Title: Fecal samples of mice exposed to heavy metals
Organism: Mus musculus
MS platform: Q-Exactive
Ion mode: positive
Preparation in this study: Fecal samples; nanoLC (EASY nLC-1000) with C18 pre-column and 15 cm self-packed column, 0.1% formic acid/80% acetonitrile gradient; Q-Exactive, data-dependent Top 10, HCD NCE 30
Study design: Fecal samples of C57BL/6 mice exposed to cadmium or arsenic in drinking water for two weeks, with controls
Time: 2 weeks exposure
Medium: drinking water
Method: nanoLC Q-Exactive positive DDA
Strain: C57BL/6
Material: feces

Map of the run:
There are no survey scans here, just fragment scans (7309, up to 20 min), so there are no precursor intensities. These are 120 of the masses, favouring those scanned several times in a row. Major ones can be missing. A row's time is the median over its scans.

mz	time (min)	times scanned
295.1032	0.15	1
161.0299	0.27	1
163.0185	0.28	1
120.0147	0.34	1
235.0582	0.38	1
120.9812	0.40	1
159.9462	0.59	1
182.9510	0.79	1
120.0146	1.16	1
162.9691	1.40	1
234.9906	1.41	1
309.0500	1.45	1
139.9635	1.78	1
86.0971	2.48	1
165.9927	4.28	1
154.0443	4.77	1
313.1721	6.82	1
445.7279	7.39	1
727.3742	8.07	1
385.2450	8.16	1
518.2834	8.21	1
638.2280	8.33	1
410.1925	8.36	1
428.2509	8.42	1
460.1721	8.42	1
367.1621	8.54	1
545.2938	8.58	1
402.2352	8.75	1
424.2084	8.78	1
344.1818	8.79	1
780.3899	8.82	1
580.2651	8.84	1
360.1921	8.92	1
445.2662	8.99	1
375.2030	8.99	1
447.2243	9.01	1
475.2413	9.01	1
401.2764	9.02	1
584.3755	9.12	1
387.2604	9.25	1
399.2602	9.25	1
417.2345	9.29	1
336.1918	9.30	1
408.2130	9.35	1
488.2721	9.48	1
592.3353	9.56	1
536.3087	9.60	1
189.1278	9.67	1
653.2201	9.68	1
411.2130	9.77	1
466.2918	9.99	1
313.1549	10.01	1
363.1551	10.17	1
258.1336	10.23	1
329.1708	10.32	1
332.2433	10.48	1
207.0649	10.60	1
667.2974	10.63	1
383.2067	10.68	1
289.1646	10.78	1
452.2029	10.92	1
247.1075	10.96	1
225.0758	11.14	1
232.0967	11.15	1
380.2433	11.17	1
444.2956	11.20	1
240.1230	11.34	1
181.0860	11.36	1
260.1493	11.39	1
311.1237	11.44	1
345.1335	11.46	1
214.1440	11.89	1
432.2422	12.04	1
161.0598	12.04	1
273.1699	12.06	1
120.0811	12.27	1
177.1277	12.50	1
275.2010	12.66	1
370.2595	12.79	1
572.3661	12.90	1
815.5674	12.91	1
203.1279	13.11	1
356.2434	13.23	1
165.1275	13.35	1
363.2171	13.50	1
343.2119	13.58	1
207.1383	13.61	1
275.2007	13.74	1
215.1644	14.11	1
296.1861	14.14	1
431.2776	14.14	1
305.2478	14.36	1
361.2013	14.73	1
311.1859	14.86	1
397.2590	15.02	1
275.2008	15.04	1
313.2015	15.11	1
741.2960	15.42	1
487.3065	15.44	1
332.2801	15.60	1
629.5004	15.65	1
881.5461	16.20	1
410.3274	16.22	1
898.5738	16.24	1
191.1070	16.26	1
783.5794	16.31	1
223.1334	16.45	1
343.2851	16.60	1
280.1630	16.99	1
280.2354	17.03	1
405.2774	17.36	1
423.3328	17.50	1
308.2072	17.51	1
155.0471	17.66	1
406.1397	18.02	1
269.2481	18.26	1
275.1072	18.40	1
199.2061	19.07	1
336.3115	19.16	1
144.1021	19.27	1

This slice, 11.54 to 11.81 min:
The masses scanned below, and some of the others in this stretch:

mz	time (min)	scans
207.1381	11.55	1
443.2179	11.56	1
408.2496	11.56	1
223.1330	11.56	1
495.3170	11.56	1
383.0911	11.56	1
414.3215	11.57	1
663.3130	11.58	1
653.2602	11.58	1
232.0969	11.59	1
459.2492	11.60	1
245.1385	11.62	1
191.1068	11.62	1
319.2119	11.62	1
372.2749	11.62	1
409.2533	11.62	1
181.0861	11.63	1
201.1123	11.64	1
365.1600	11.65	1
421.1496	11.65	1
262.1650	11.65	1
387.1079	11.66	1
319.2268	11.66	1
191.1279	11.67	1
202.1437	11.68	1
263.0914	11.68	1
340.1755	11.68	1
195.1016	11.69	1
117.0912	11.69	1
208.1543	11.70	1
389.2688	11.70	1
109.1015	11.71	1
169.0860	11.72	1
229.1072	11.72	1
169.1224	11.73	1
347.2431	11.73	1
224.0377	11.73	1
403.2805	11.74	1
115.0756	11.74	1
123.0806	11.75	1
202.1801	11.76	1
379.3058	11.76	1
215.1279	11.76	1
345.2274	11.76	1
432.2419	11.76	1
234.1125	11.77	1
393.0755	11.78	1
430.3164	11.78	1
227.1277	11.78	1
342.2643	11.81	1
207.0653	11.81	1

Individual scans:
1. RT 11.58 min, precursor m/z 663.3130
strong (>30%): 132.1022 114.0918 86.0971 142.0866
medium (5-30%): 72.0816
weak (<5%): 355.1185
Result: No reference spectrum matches. Formula candidates: C33H47N2O12+, score 0.18. By mass alone: 114.0918 C6H12NO+, 86.0971 C5H12N+, 72.0816 C4H10N+.

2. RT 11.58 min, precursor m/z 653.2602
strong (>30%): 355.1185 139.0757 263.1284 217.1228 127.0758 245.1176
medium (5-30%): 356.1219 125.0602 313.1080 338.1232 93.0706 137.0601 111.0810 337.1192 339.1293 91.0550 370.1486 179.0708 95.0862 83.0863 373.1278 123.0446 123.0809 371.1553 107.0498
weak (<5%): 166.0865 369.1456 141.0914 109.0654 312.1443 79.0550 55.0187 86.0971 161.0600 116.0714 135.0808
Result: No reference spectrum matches. Formula candidates: C35H41O12+, score 0.69. Top candidate: [M+H]+ of C35H40O12. By mass alone: 125.0602 C7H9O2+, 111.0810 C7H11O+, 95.0862 C7H11+, 93.0706 C7H9+, 91.0550 C7H7+.

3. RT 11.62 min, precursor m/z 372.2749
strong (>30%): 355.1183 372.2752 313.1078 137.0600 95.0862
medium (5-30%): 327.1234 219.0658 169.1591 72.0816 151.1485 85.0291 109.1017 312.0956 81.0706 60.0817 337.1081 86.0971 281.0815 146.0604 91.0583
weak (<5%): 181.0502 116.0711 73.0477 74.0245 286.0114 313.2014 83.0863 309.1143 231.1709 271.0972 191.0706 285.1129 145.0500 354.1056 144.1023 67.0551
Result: Tentative composition C20H38NO5+.

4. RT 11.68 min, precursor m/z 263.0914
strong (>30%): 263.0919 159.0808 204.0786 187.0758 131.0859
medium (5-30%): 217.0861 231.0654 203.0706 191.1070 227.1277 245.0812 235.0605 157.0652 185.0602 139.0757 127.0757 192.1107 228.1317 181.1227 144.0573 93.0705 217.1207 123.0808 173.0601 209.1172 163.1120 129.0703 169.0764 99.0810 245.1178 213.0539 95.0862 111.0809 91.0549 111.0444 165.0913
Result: Composition C14H15O5+; not identified further. Estimated probability 0.99.

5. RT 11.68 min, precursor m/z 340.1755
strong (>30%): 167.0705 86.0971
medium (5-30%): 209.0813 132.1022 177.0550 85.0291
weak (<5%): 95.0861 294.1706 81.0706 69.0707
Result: C17H26NO6+; most likely C17H25NO6 as [M+H]+. No structure assigned. Estimated probability 0.99. Likely class: Carboxylic acids and derivatives.
Structure candidates for C17H25NO6 [M+H]+, most likely first: 0.19 CCC(C)C(NC(=O)CCc1cc(OC)c(O)c(OC)c1)C(=O)O (in silico); 0.81 other

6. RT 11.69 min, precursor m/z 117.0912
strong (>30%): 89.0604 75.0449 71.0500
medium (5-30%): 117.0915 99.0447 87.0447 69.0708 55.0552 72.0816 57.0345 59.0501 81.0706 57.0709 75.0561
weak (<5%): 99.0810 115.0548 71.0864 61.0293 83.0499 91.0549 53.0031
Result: C6H13O2+; most likely C6H12O2 as [M+H]+. No structure assigned. Estimated probability 0.96.
Structure candidates for C6H12O2 [M+H]+, most likely first: 0.13 hexanoate, CCCCCC(=O)O; 0.11 2-Methylvaleric Acid, CCCC(C)C(=O)O; 0.05 4-Methylvaleric acid, CC(C)CCC(=O)O; 0.04 2-ethylbutyric acid, CCC(CC)C(=O)O; 0.67 other

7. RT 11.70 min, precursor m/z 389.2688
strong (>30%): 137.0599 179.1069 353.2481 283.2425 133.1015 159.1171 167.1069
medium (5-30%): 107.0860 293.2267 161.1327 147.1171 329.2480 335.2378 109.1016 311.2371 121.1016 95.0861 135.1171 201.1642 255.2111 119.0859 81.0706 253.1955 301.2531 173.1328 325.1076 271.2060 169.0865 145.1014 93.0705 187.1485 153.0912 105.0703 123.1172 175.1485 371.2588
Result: Composition C24H37O4+; not identified further. Estimated probability 1.00. Likely class: Steroids and steroid derivatives.

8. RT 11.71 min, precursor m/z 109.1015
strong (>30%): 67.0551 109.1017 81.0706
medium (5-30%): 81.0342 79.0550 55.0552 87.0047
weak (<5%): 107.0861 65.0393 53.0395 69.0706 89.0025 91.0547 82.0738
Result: Composition C8H13+; not identified further. Estimated probability 1.00.

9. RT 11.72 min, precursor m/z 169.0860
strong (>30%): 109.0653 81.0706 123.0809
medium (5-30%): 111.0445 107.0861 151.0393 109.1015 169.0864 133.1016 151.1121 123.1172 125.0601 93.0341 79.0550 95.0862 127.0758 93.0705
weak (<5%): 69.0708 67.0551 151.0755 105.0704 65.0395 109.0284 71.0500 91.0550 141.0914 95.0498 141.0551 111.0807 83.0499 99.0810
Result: Composition C9H13O3+; not identified further. Estimated probability 1.00.

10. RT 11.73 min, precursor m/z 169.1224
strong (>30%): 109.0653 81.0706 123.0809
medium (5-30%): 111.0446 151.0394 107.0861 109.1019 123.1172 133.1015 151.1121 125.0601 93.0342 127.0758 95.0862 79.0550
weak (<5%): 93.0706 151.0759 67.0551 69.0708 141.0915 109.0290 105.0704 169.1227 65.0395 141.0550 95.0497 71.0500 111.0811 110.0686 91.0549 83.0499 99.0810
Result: Composition C10H17O2+; not identified further. Estimated probability 1.00.

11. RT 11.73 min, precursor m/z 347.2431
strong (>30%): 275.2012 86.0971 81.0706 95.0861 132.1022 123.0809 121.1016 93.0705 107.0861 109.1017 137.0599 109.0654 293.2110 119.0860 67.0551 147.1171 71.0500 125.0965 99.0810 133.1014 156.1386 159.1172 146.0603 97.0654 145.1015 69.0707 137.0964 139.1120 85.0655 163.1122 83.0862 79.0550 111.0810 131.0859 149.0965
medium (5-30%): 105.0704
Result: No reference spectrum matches. No confident formula. By mass alone: 121.1016 C9H13+, 95.0861 C7H11+, 93.0705 C7H9+, 86.0971 C5H12N+, 81.0706 C6H9+.

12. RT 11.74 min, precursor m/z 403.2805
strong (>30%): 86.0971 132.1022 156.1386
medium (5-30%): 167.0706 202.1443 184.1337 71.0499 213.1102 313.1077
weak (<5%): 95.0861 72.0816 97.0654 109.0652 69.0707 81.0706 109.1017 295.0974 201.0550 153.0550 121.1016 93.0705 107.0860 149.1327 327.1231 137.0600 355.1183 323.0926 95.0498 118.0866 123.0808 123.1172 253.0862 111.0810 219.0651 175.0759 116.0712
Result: Composition C20H39N2O6+; not identified further. Estimated probability 0.99. Likely class: Carboxylic acids and derivatives.
Structure candidates for C10H19NO3 [2M+H]+, most likely first: 0.21 C4:0 N-Acyl Leucine, CCCC(=O)NC(CC(C)C)C(=O)O; 0.14 N-butyryl-isoleucine, CCCC(=O)NC(C(=O)O)C(C)CC; 0.06 2-(butanoylamino)hexanoic acid, CCCCC(NC(=O)CCC)C(=O)O; 0.59 other

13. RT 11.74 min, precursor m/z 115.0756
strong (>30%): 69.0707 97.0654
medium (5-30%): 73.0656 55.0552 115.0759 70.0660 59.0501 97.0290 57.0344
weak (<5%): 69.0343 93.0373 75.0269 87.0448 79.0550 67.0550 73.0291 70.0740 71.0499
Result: Composition C6H11O2+; not identified further. Estimated probability 1.00. Likely class: Lactones.

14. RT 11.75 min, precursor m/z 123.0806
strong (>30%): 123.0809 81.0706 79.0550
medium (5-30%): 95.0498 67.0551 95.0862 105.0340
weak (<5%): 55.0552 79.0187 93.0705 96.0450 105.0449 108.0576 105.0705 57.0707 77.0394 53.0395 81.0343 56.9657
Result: Composition C8H11O+; not identified further. Estimated probability 1.00.

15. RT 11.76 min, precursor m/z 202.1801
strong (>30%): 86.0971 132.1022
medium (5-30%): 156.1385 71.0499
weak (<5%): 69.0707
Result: C11H24NO2+; most likely C11H23NO2 as [M+H]+. No structure assigned. Estimated probability 0.99. Likely class: Carboxylic acids and derivatives.

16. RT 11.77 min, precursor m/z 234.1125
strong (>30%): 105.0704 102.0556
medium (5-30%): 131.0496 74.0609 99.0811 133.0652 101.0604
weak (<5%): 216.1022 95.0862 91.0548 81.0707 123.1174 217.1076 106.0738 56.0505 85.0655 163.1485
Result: Level 3: related to the [M+H]+ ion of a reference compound, CC(NC(=O)CCc1ccccc1)C(=O)O, with +C (+12.0000 Da). Ion C13H16NO3+, neutral C13H15NO3. The scaffold is a hypothesis.

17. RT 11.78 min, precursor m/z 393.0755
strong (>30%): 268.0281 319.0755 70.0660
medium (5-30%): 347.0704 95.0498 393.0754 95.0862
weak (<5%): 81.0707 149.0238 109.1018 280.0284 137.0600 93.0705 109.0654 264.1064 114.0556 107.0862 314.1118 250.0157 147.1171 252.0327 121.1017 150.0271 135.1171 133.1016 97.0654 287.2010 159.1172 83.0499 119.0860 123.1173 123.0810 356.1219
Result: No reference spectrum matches. Formula candidates: C17H17N2O7S+, score 0.83; C11H18N2NaO12+, score 0.11. Top candidate: [M+H]+ of C17H16N2O7S. Neutral losses: C2H2O3 to 319.0755. By mass alone: 95.0862 C7H11+, 95.0498 C6H7O+, 70.0660 C4H8N+.

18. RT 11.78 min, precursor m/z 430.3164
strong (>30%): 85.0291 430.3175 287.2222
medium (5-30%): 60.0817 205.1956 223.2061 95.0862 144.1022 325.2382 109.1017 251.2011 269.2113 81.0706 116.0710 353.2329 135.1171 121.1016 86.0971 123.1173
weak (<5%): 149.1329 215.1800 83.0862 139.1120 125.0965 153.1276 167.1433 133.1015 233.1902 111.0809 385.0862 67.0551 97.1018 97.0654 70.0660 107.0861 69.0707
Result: [M+H]+ of CAR 16:1;O2, C23H43NO6 (rule-based lipid annotation).

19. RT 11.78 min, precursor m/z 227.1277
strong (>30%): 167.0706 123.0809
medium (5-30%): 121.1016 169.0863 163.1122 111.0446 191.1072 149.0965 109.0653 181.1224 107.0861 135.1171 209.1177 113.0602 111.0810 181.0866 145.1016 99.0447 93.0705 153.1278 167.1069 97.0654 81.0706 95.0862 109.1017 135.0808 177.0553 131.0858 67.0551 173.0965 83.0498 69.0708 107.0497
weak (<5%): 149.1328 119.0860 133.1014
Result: C12H19O4+; most likely C12H18O4 as [M+H]+. No structure assigned. Estimated probability 0.83.

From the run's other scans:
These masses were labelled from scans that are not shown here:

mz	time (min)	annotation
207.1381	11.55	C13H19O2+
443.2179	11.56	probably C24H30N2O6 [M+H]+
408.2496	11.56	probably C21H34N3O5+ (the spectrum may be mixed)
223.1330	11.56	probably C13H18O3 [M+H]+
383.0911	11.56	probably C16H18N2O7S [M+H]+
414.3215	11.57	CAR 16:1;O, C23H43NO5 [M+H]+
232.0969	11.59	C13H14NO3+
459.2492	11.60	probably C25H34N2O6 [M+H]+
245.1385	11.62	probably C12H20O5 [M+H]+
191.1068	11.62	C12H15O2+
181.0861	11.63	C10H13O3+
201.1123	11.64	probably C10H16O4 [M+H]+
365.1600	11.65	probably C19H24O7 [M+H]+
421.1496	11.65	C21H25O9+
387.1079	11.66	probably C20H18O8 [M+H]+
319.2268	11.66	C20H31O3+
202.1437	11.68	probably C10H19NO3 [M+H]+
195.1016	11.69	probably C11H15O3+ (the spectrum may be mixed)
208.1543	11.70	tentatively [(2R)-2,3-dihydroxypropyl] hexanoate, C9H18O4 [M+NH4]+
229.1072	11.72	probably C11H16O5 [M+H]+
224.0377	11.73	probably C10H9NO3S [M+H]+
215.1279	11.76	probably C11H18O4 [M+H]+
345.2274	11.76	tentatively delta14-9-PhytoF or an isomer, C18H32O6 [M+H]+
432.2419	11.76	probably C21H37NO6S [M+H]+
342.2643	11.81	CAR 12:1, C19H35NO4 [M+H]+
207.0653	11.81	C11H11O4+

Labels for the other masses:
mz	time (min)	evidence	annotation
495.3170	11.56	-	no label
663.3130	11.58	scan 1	no label
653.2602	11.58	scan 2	no label
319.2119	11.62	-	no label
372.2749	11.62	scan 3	tentatively C20H38NO5+
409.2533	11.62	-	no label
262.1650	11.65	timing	probably [M+NH4]+ of the molecule that gives 245.1385 (C12H20O5)
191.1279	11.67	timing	probably [M+H]+ of the molecule that gives 208.1543 (tentatively [(2R)-2,3-dihydroxypropyl] hexanoate)
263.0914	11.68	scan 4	C14H15O5+
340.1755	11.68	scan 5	probably C17H25NO6 [M+H]+
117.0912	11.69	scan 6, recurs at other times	probably C6H12O2 [M+H]+ (perhaps background, or a peak's tail)
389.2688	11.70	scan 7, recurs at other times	C24H37O4+ (perhaps background, or a peak's tail)
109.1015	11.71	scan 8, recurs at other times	C8H13+ (perhaps background, or a peak's tail)
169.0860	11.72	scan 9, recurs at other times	C9H13O3+ (perhaps background, or a peak's tail)
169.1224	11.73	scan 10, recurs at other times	C10H17O2+ (perhaps background, or a peak's tail)
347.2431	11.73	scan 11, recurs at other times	no label (perhaps background, or a peak's tail)
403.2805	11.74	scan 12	C20H39N2O6+
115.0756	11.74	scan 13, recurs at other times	C6H11O2+ (perhaps background, or a peak's tail)
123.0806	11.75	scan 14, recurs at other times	C8H11O+ (perhaps background, or a peak's tail)
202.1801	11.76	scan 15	probably C11H23NO2 [M+H]+
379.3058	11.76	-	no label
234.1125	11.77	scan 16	probably C13H15NO3 [M+H]+
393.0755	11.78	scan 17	no label
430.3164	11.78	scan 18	CAR 16:1;O2, C23H43NO6 [M+H]+
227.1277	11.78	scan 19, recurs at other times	probably C12H18O4 [M+H]+ (perhaps background, or a peak's tail)

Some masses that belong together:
- At 11.62 min, 2 masses probably come from one molecule, C12H20O5: 245.1385 [M+H]+ and 262.1650 [M+NH4]+.
- At 11.70 min, 2 masses probably come from one molecule, tentatively [(2R)-2,3-dihydroxypropyl] hexanoate (C9H18O4): 208.1543 [M+NH4]+ and 191.1279 [M+H]+.